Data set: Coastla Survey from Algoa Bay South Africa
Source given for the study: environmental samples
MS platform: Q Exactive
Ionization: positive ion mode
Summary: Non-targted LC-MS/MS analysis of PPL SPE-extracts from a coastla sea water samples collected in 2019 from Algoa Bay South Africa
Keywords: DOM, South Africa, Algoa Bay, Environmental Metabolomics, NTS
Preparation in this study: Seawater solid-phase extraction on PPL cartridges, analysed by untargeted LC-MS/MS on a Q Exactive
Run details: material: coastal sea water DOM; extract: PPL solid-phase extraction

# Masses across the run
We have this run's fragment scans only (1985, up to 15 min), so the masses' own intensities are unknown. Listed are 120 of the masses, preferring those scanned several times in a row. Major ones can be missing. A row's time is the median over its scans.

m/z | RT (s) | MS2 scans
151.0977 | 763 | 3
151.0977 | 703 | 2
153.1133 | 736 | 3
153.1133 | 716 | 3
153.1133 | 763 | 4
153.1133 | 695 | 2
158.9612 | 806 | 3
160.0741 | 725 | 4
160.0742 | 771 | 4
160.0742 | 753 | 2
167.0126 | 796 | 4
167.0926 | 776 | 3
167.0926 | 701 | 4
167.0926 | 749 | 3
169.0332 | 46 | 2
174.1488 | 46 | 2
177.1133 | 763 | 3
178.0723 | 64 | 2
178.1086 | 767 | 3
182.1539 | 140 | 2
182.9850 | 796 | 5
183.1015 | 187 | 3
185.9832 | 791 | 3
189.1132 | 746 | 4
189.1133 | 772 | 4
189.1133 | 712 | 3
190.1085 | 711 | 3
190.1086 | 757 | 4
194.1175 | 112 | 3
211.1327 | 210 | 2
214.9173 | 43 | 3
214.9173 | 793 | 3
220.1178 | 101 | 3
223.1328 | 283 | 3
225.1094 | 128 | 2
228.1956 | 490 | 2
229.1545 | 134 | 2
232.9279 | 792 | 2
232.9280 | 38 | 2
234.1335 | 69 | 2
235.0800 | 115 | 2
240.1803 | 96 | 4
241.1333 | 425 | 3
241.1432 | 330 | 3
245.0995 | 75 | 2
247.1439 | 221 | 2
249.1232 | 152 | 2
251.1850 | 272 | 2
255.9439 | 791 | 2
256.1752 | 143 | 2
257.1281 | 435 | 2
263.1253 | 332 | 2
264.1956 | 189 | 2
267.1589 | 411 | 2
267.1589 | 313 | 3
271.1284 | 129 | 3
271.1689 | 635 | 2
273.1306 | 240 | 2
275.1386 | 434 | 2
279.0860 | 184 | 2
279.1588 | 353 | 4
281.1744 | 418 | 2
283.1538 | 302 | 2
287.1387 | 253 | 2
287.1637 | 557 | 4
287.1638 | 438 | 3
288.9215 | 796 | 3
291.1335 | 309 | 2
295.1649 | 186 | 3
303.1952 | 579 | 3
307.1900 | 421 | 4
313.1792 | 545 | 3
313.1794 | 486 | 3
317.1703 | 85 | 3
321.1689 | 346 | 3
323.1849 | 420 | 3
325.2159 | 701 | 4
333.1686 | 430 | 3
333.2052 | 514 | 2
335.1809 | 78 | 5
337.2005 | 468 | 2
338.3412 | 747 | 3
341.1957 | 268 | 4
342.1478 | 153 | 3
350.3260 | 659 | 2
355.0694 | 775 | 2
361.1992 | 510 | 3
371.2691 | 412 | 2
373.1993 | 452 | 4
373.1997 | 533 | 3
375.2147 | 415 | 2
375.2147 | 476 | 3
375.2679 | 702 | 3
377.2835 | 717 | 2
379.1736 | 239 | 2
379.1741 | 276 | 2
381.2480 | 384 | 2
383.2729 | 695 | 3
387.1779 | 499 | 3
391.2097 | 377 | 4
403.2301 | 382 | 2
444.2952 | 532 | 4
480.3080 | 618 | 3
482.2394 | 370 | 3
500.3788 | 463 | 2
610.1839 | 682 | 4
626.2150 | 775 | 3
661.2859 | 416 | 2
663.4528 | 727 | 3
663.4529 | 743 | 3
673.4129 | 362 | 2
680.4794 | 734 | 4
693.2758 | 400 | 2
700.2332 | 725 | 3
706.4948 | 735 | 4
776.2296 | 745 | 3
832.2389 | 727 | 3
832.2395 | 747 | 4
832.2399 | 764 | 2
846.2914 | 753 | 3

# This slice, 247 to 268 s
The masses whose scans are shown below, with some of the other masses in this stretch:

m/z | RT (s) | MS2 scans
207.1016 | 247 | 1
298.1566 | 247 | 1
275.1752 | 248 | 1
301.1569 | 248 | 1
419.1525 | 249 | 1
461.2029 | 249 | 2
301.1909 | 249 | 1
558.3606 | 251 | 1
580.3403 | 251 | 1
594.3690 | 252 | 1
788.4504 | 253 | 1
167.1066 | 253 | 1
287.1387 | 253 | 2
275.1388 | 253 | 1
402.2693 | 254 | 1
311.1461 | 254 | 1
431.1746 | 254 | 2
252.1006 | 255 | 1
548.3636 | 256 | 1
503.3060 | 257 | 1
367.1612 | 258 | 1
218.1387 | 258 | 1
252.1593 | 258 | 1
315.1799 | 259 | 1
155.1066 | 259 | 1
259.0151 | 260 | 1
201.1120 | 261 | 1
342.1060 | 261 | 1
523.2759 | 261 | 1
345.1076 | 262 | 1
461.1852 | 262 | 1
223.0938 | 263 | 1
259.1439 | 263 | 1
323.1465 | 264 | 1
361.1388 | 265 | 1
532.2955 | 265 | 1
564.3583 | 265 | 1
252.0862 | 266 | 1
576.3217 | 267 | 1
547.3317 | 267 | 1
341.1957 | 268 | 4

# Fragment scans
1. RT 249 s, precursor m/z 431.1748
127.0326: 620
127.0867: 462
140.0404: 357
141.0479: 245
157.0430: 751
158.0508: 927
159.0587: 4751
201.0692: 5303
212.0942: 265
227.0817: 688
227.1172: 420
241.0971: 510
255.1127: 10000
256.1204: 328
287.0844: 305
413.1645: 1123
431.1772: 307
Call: Best ion formula, uncertain: C21H27N4O4S+.
Peak formulas, by exact mass: m/z 127.0326 C5H7N2S+ | m/z 127.0867 C6H11N2O+ | m/z 157.0430 C6H9N2OS+ | m/z 159.0587 C6H11N2OS+ | m/z 201.0692 C8H13N2O2S+ | m/z 227.1172 C6H19N4O3S+ | m/z 413.1645 C21H25N4O3S+ (H2O lost) | m/z 431.1772 C21H27N4O4S+ precursor

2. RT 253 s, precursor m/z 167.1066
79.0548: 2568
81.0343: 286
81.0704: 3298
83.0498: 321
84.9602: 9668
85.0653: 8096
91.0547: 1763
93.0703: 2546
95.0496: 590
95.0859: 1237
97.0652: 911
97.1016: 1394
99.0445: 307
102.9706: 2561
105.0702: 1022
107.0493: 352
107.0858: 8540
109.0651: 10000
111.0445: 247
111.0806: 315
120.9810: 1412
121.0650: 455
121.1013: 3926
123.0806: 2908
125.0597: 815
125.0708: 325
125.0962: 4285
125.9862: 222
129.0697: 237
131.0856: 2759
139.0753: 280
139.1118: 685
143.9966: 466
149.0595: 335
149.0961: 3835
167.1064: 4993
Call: C10H15O2+; most likely C10H14O2 as [M+H]+. No structure assigned.
Peak formulas, by exact mass: m/z 79.0548 C6H7+ (C4H8O2 lost) | m/z 81.0704 C6H9+ (C4H6O2 lost) | m/z 85.0653 C5H9O+ (C5H6O lost) | m/z 91.0547 C7H7+ (C3H8O2 lost) | m/z 93.0703 C7H9+ (C3H6O2 lost) | m/z 95.0496 C6H7O+ (C4H8O lost) | m/z 95.0859 C7H11+ (C3H4O2 lost) | m/z 97.0652 C6H9O+ (C4H6O lost) | m/z 97.1016 C7H13+ (C3H2O2 lost) | m/z 105.0702 C8H9+ (C2H6O2 lost) | m/z 107.0858 C8H11+ (C2H4O2 lost) | m/z 109.0651 C7H9O+ (C3H6O lost) | m/z 121.0650 C8H9O+ (C2H6O lost) | m/z 121.1013 C9H13+ (CH2O2 lost) | m/z 123.0806 C8H11O+ (C2H4O lost) | m/z 125.0597 C7H9O2+ (C3H6 lost) | m/z 125.0962 C8H13O+ (C2H2O lost) | m/z 131.0856 C10H11+ (2 H2O lost) | m/z 139.1118 C9H15O+ (CO lost) | m/z 149.0961 C10H13O+ (H2O lost) | m/z 167.1064 C10H15O2+ precursor

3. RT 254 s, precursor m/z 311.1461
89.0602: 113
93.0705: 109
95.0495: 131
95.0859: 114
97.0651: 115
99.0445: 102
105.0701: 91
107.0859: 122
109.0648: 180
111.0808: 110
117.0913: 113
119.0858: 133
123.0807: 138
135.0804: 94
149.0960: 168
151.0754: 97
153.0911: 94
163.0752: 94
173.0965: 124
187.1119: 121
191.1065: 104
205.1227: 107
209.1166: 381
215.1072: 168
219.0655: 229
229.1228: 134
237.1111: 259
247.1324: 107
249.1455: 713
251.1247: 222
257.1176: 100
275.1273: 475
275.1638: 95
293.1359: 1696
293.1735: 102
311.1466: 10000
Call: C14H24NaO6+; most likely C14H24O6 as [M+Na]+. No structure assigned.
Chance of each structure for C14H24O6 [M+Na]+: 0.07 3,10-dihydroxy-4,9-dimethyldodec-6-enedioic acid, CC(CC=CCC(C)C(O)CC(=O)O)C(O)CC(=O)O | 0.07 CC(=O)C1(C)OC(C)(C(O)C(C)C(=O)O)CC(C)C1O | 0.86 none of these
Peak formulas, by exact mass: m/z 89.0602 C4H9O2+ | m/z 93.0705 C7H9+ | m/z 95.0495 C6H7O+ | m/z 95.0859 C7H11+ | m/z 97.0651 C6H9O+ | m/z 99.0445 C5H7O2+ | m/z 105.0701 C8H9+ | m/z 107.0859 C8H11+ | m/z 109.0648 C7H9O+ | m/z 111.0808 C7H11O+ | m/z 117.0913 C6H13O2+ | m/z 119.0858 C9H11+ | m/z 123.0807 C8H11O+ | m/z 135.0804 C9H11O+ | m/z 149.0960 C10H13O+ | m/z 151.0754 C9H11O2+ | m/z 153.0911 C9H13O2+ | m/z 163.0752 C10H11O2+ | m/z 173.0965 C12H13O+ | m/z 187.1119 C13H15O+ | m/z 191.1065 C12H15O2+ | m/z 205.1227 C13H17O2+ | m/z 215.1072 C14H15O2+ | m/z 237.1111 C11H18NaO4+ (C3H6O2 lost) | m/z 293.1359 C14H22NaO5+ (H2O lost) | m/z 311.1466 C14H24NaO6+ precursor

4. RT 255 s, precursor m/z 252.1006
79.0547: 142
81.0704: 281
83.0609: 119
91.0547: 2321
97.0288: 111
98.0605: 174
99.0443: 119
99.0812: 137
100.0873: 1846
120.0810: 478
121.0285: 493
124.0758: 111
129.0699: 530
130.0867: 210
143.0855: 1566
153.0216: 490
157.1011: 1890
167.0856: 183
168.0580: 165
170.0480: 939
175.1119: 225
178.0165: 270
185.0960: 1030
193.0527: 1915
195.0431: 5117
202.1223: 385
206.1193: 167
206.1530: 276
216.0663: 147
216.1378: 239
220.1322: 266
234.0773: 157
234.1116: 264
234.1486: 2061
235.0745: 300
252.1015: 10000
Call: Likely Cycloguanil, CC1(C)N=C(N)N=C(N)N1c1ccc(Cl)cc1 (C11H14ClN5, [M+H]+).
Chance of each structure for C11H14ClN5 [M+H]+: 0.77 Cycloguanil, CC1(C)N=C(N)N=C(N)N1c1ccc(Cl)cc1 | 0.12 1-(3-chlorophenyl)-6,6-dimethyl-1,3,5-triazine-2,4-diamine, CC1(C)N=C(N)N=C(N)N1c1cccc(Cl)c1 | 0.04 CC1(C)N=C(N)N=C(Nc2ccc(Cl)cc2)N1 | 0.07 none of these
Peak formulas, by exact mass: m/z 81.0704 C6H9+ | m/z 91.0547 C7H7+ | m/z 100.0873 C4H10N3+ | m/z 120.0810 C8H10N+ | m/z 153.0216 C7H6ClN2+ (C4H9N3 lost) | m/z 170.0480 C7H9ClN3+ (C4H6N2 lost) | m/z 178.0165 C8H5ClN3+ (C3H10N2 lost) | m/z 185.0960 C11H11N3+• | m/z 193.0527 C10H10ClN2+ (CH5N3 lost) | m/z 195.0431 C8H8ClN4+ (C3H7N lost) | m/z 235.0745 C11H12ClN4+ (NH3 lost) | m/z 252.1015 C11H15ClN5+ precursor

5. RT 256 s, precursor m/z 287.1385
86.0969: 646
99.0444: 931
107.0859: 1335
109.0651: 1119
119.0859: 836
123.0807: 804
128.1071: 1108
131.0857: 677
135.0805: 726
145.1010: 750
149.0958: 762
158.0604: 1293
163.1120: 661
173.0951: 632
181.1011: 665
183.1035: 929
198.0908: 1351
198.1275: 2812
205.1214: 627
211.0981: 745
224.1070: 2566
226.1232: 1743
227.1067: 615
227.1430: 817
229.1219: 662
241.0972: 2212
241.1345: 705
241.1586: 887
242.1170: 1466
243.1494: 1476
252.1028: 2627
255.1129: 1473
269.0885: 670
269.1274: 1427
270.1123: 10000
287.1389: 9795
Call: C16H19N2O3+; most likely C16H18N2O3 as [M+H]+. No structure assigned.
Peak formulas, by exact mass: m/z 86.0969 C5H12N+ | m/z 99.0444 C5H7O2+ | m/z 107.0859 C8H11+ | m/z 109.0651 C7H9O+ | m/z 119.0859 C9H11+ | m/z 123.0807 C8H11O+ | m/z 128.1071 C7H14NO+ | m/z 131.0857 C10H11+ | m/z 135.0805 C9H11O+ | m/z 145.1010 C11H13+ | m/z 149.0958 C10H13O+ | m/z 158.0604 C10H8NO+ | m/z 163.1120 C11H15O+ | m/z 181.1011 C14H13+ | m/z 198.0908 C13H12NO+ (C3H7NO2 lost) | m/z 198.1275 C14H16N+ (C2H3NO3 lost) | m/z 224.1070 C15H14NO+ (CH5NO2 lost) | m/z 226.1232 C15H16NO+ (CH3NO2 lost) | m/z 227.1067 C15H15O2+ (CH4N2O lost) | m/z 229.1219 C15H17O2+ (CH2N2O lost) | m/z 241.0972 C14H13N2O2+ (C2H6O lost) | m/z 241.1345 C15H17N2O+ (CH2O2 lost) | m/z 242.1170 C15H16NO2+ (CH3NO lost) | m/z 243.1494 C15H19N2O+ (CO2 lost) | m/z 252.1028 C16H14NO2+ (H2O + NH3 lost) | m/z 255.1129 C15H15N2O2+ (CH4O lost) | m/z 270.1123 C16H16NO3+ (NH3 lost) | m/z 287.1389 C16H19N2O3+ precursor

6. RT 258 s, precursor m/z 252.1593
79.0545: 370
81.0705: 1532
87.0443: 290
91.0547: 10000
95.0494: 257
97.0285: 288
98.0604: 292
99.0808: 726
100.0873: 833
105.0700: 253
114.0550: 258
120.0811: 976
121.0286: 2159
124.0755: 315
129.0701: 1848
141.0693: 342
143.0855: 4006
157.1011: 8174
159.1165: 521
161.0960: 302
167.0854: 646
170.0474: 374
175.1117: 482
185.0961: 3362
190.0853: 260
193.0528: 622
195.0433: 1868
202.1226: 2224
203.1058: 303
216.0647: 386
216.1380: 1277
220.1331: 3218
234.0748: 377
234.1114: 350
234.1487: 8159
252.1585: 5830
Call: C14H22NO3+; most likely C14H21NO3 as [M+H]+. No structure assigned.
Peak formulas, by exact mass: m/z 81.0705 C6H9+ | m/z 91.0547 C7H7+ | m/z 99.0808 C6H11O+ | m/z 120.0811 C8H10N+ | m/z 121.0286 C7H5O2+ | m/z 129.0701 C10H9+ | m/z 143.0855 C11H11+ | m/z 157.1011 C12H13+ | m/z 159.1165 C12H15+ (C2H7NO3 lost) | m/z 167.0854 C13H11+ | m/z 175.1117 C12H15O+ (C2H7NO2 lost) | m/z 185.0961 C13H13O+ | m/z 202.1226 C13H16NO+ | m/z 216.1380 C14H18NO+ (2 H2O lost) | m/z 220.1331 C13H18NO2+ (CH4O lost) | m/z 234.1487 C14H20NO2+ (H2O lost) | m/z 252.1585 C14H22NO3+ precursor

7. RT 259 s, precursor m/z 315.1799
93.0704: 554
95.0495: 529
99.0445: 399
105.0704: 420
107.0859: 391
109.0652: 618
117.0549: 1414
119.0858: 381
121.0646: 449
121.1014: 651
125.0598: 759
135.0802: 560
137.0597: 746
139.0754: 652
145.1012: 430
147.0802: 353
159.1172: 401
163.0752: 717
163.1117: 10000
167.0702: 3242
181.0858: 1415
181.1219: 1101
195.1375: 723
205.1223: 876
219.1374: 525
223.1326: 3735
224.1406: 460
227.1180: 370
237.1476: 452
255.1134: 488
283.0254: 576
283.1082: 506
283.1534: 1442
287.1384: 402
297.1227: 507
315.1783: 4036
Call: Best ion formula, uncertain: C16H27O6+.
Peak formulas, by exact mass: m/z 93.0704 C7H9+ | m/z 95.0495 C6H7O+ | m/z 105.0704 C8H9+ | m/z 109.0652 C7H9O+ | m/z 117.0549 C5H9O3+ | m/z 121.0646 C8H9O+ | m/z 121.1014 C9H13+ | m/z 125.0598 C7H9O2+ | m/z 135.0802 C9H11O+ | m/z 137.0597 C8H9O2+ | m/z 139.0754 C8H11O2+ | m/z 145.1012 C11H13+ | m/z 159.1172 C12H15+ | m/z 163.0752 C10H11O2+ | m/z 163.1117 C11H15O+ | m/z 167.0702 C9H11O3+ | m/z 181.0858 C10H13O3+ | m/z 181.1219 C11H17O2+ | m/z 195.1375 C12H19O2+ | m/z 205.1223 C13H17O2+ | m/z 219.1374 C14H19O2+ | m/z 223.1326 C13H19O3+ (C3H8O3 lost) | m/z 315.1783 C16H27O6+ precursor

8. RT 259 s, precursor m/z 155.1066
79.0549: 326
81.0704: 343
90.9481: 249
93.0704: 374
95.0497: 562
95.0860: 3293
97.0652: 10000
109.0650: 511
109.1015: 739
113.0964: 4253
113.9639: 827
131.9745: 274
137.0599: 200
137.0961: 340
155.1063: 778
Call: Ion formula C9H15O2+; adduct and structure open.
Peak formulas, by exact mass: m/z 95.0497 C6H7O+ (C3H8O lost) | m/z 95.0860 C7H11+ (C2H4O2 lost) | m/z 97.0652 C6H9O+ (C3H6O lost) | m/z 109.0650 C7H9O+ (C2H6O lost) | m/z 109.1015 C8H13+ (CH2O2 lost) | m/z 113.0964 C7H13O+ (C2H2O lost) | m/z 155.1063 C9H15O2+ precursor

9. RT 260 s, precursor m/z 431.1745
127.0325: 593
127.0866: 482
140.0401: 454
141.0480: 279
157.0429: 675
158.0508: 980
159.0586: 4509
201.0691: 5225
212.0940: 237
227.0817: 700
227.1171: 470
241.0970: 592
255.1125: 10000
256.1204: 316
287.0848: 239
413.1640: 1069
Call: Best ion formula, uncertain: C21H27N4O4S+.
Peak formulas, by exact mass: m/z 127.0325 C5H7N2S+ | m/z 127.0866 C6H11N2O+ | m/z 157.0429 C6H9N2OS+ | m/z 159.0586 C6H11N2OS+ | m/z 201.0691 C8H13N2O2S+ | m/z 227.1171 C6H19N4O3S+ | m/z 413.1640 C21H25N4O3S+ (H2O lost)

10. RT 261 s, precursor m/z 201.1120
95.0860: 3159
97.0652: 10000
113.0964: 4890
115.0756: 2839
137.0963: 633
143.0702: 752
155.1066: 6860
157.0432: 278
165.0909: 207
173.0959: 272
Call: C10H17O4+; most likely C10H16O4 as [M+H]+. No structure assigned.
Peak formulas, by exact mass: m/z 95.0860 C7H11+ | m/z 97.0652 C6H9O+ | m/z 113.0964 C7H13O+ (C3H4O3 lost) | m/z 115.0756 C6H11O2+ (C4H6O2 lost) | m/z 137.0963 C9H13O+ (CH2O2 + H2O lost) | m/z 143.0702 C7H11O3+ (C3H6O lost) | m/z 155.1066 C9H15O2+ (CH2O2 lost)

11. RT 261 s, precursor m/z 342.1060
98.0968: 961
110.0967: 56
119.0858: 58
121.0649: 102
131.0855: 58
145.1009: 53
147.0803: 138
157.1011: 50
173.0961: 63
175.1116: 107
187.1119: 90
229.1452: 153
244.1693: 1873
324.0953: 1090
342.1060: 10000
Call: Best ion formula, uncertain: C16H25BrNO2+.
Chance of each structure for C16H24BrNO2 [M+H]+: 0.37 4-(2-bromo-5-ethoxyphenyl)-1,2,5-trimethylpiperidin-4-ol, CCOc1ccc(Br)c(C2(O)CC(C)N(C)CC2C)c1 | 0.12 CC(O)c1ccc(Br)cc1OCCC1CCCCN1C | 0.08 CC(O)c1cc(Br)ccc1OCCC1CCCCN1C | 0.43 none of these
Peak formulas, by exact mass: m/z 98.0968 C6H12N+ | m/z 121.0649 C8H9O+ | m/z 147.0803 C10H11O+ | m/z 175.1116 C12H15O+ | m/z 187.1119 C13H15O+ | m/z 244.1693 C16H22NO+ | m/z 324.0953 C16H23BrNO+ (H2O lost) | m/z 342.1060 C16H25BrNO2+ precursor

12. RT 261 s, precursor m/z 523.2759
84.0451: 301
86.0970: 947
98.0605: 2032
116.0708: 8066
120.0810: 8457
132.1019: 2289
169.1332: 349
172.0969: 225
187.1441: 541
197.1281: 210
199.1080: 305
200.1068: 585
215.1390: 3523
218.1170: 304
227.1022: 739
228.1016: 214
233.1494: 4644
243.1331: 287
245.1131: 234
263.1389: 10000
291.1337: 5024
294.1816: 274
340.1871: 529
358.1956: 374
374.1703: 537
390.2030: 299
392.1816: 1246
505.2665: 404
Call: C25H39N4O8+; most likely C25H38N4O8 as [M+H]+. No structure assigned. Class: Carboxylic acids and derivatives.
Peak formulas, by exact mass: m/z 86.0970 C5H12N+ | m/z 98.0605 C5H8NO+ | m/z 116.0708 C5H10NO2+ | m/z 120.0810 C8H10N+ | m/z 132.1019 C6H14NO2+ | m/z 187.1441 C9H19N2O2+ | m/z 200.1068 C13H14NO+ | m/z 215.1390 C10H19N2O3+ | m/z 227.1022 C10H15N2O4+ | m/z 233.1494 C10H21N2O4+ | m/z 263.1389 C14H19N2O3+ | m/z 291.1337 C15H19N2O4+ | m/z 340.1871 C16H26N3O5+ | m/z 374.1703 C19H24N3O5+ | m/z 392.1816 C19H26N3O6+ | m/z 505.2665 C25H37N4O7+ (H2O lost)

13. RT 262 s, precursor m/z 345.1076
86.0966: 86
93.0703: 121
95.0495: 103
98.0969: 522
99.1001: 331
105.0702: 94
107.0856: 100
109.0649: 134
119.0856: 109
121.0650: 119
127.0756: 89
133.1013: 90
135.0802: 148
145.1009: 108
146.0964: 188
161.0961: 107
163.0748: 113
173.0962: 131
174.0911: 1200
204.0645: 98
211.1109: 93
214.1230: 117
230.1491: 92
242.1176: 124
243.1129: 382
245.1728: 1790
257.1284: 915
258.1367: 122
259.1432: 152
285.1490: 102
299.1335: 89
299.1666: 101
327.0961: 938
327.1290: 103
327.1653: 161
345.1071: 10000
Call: Low-mass fragments fit 146.0964 C10H12N+, 145.1009 C11H13+, 133.1013 C10H13+, 121.0650 C8H9O+, 119.0856 C9H11+, 109.0649 C7H9O+, 107.0856 C8H11+, 105.0702 C8H9+, 98.0969 C6H12N+, 95.0495 C6H7O+, 93.0703 C7H9+. No confident formula. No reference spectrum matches.

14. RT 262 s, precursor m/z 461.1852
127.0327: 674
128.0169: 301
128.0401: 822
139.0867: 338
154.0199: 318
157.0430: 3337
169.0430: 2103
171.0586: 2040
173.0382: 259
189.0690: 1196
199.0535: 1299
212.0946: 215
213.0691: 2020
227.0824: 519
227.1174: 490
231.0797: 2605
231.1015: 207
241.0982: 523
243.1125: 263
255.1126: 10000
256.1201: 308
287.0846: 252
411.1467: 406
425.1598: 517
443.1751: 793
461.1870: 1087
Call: Formula candidates: C22H29N4O5S+ 0.67. The first would be C22H28N4O5S as [M+H]+. If C22H29N4O5S+: fragment formulas: 443.1751 C22H27N4O4S+, 231.0797 C9H15N2O3S+, 227.0824 C13H11N2O2+, 213.0691 C9H13N2O2S+, 199.0535 C8H11N2O2S+, 189.0690 C7H13N2O2S+, 171.0586 C7H11N2OS+, 169.0430 C7H9N2OS+, 157.0430 C6H9N2OS+, 127.0327 C5H7N2S+. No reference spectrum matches.

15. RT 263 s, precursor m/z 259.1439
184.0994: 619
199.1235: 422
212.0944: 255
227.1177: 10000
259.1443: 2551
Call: C15H19N2O2+; most likely C15H18N2O2 as [M+H]+. No structure assigned.
Peak formulas, by exact mass: m/z 199.1235 C13H15N2+ (C2H4O2 lost) | m/z 227.1177 C14H15N2O+ (CH4O lost) | m/z 259.1443 C15H19N2O2+ precursor

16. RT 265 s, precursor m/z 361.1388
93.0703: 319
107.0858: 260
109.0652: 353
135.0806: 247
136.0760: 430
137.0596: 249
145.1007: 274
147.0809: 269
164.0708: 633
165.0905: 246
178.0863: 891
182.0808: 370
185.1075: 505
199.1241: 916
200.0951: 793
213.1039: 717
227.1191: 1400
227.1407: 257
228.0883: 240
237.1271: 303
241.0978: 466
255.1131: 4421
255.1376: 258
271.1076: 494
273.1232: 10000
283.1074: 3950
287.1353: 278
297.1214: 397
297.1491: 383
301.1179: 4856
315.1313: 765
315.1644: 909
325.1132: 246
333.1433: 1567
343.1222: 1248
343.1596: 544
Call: C18H21N2O6+; most likely C18H20N2O6 as [M+H]+. No structure assigned.
Chance of each structure for C18H20N2O6 [M+H]+: 0.09 CC1=C(CCC(=O)O)C(=Cc2[nH]c(C=O)c(C)c2CCC(=O)O)NC1=O (in silico) | 0.03 Cc1c(-c2[nH]c(C=O)c(CCC(=O)O)c2C)[nH]c(C=O)c1CCC(=O)O (in silico) | 0.03 Cc1c(C=O)[nH]c(-c2[nH]c(C=O)c(C)c2CCC(=O)O)c1CCC(=O)O (in silico) | 0.85 none of these
Peak formulas, by exact mass: m/z 136.0760 C8H10NO+ | m/z 164.0708 C9H10NO2+ | m/z 178.0863 C10H12NO2+ | m/z 185.1075 C12H13N2+ | m/z 199.1241 C13H15N2+ | m/z 227.1191 C14H15N2O+ | m/z 241.0978 C14H13N2O2+ | m/z 255.1131 C15H15N2O2+ | m/z 271.1076 C15H15N2O3+ (C3H6O3 lost) | m/z 273.1232 C15H17N2O3+ (C3H4O3 lost) | m/z 283.1074 C16H15N2O3+ (C2H6O3 lost) | m/z 301.1179 C16H17N2O4+ (C2H4O2 lost)

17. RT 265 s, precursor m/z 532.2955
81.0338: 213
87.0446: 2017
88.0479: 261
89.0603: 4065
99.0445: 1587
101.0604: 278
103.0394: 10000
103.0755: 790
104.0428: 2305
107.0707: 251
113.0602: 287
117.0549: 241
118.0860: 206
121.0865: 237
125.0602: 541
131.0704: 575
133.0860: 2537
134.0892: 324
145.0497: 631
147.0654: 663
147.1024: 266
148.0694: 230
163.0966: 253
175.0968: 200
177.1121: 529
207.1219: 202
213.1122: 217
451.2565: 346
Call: C22H46NO13+; most likely C22H42O13 as [M+NH4]+. No structure assigned. Class: Carboxylic acids and derivatives.
Chance of each structure for C22H42O13 [M+NH4]+: 0.26 COC(=O)CCOCCOCCOCCOCCOCCOCCOCCOCCOCC(=O)O | 0.14 O=CCOCCOCCOCCOCCOCCOCCOCCOCCOCCOCC(=O)O | 0.09 CC(=O)OCCOCCOCCOCCOCCOCCOCCOCCOCCOCC(=O)O | 0.51 none of these
Peak formulas, by exact mass: m/z 87.0446 C4H7O2+ | m/z 89.0603 C4H9O2+ | m/z 99.0445 C5H7O2+ | m/z 103.0394 C4H7O3+ | m/z 103.0755 C5H11O2+ | m/z 125.0602 C7H9O2+ | m/z 131.0704 C6H11O3+ | m/z 133.0860 C6H13O3+ | m/z 145.0497 C6H9O4+ | m/z 147.0654 C6H11O4+ | m/z 177.1121 C8H17O4+

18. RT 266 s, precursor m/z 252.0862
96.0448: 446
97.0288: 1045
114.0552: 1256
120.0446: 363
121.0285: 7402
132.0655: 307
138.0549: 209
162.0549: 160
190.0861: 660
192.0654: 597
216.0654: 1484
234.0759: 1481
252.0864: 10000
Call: C12H14NO5+; most likely C12H13NO5 as [M+H]+. No structure assigned.
Chance of each structure for C12H13NO5 [M+H]+: 0.11 O=C(O)CC(O)C1COC(c2ccccc2O)=N1 (in silico) | 0.89 none of these
Peak formulas, by exact mass: m/z 96.0448 C5H6NO+ | m/z 97.0288 C5H5O2+ | m/z 114.0552 C5H8NO2+ | m/z 120.0446 C7H6NO+ | m/z 121.0285 C7H5O2+ | m/z 132.0655 C5H10NO3+ | m/z 190.0861 C11H12NO2+ (CH2O3 lost) | m/z 192.0654 C10H10NO3+ (C2H4O2 lost) | m/z 216.0654 C12H10NO3+ (2 H2O lost) | m/z 234.0759 C12H12NO4+ (H2O lost) | m/z 252.0864 C12H14NO5+ precursor

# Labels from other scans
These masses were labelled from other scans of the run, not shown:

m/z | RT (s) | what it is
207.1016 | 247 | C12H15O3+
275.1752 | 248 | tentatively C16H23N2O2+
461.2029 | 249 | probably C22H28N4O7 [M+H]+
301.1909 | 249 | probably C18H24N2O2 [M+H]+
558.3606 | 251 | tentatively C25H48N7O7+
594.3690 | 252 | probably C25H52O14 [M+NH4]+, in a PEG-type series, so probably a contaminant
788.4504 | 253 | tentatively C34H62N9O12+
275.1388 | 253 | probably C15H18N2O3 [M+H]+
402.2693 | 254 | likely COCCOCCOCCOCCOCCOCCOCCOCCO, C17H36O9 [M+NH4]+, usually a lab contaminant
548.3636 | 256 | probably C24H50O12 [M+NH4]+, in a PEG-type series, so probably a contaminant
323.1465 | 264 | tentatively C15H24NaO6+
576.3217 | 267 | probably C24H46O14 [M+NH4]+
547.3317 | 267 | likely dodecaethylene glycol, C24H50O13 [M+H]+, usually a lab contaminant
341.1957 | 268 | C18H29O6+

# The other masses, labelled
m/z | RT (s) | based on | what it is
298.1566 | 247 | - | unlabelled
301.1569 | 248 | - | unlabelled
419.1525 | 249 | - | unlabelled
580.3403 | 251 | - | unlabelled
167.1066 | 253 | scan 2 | probably C10H14O2 [M+H]+
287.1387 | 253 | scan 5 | probably C16H18N2O3 [M+H]+
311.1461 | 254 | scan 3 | probably C14H24O6 [M+Na]+
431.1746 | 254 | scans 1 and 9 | tentatively C21H27N4O4S+
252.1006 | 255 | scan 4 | likely Cycloguanil, C11H14ClN5 [M+H]+
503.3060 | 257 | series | likely an ethoxylated polymer, in a series with steps of C2H4O
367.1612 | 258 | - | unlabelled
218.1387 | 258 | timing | probably [M+NH4]+ of the molecule that gives 201.1120 (C10H16O4)
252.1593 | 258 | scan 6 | probably C14H21NO3 [M+H]+
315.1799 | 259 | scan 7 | tentatively C16H27O6+
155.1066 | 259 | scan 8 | C9H15O2+
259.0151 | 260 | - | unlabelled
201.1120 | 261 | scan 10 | probably C10H16O4 [M+H]+
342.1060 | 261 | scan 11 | tentatively C16H25BrNO2+
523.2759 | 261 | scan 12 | probably C25H38N4O8 [M+H]+
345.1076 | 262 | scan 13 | unlabelled
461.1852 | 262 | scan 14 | unlabelled
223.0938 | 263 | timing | probably [M+Na]+ of the molecule that gives 201.1120 (C10H16O4)
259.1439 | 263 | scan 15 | probably C15H18N2O2 [M+H]+
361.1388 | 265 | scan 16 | probably C18H20N2O6 [M+H]+
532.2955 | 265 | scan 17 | probably C22H42O13 [M+NH4]+
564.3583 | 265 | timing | probably [M+NH4]+ of the molecule that gives 547.3317 (likely dodecaethylene glycol), usually a lab contaminant
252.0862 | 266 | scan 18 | probably C12H13NO5 [M+H]+

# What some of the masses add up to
- At 261 s, 3 masses probably come from one molecule, C10H16O4: 201.1120 [M+H]+, 223.0938 [M+Na]+ and 218.1387 [M+NH4]+.
- At 267 s, 2 masses probably come from one molecule, likely dodecaethylene glycol (C24H50O13), usually a lab contaminant: 547.3317 [M+H]+ and 564.3583 [M+NH4]+.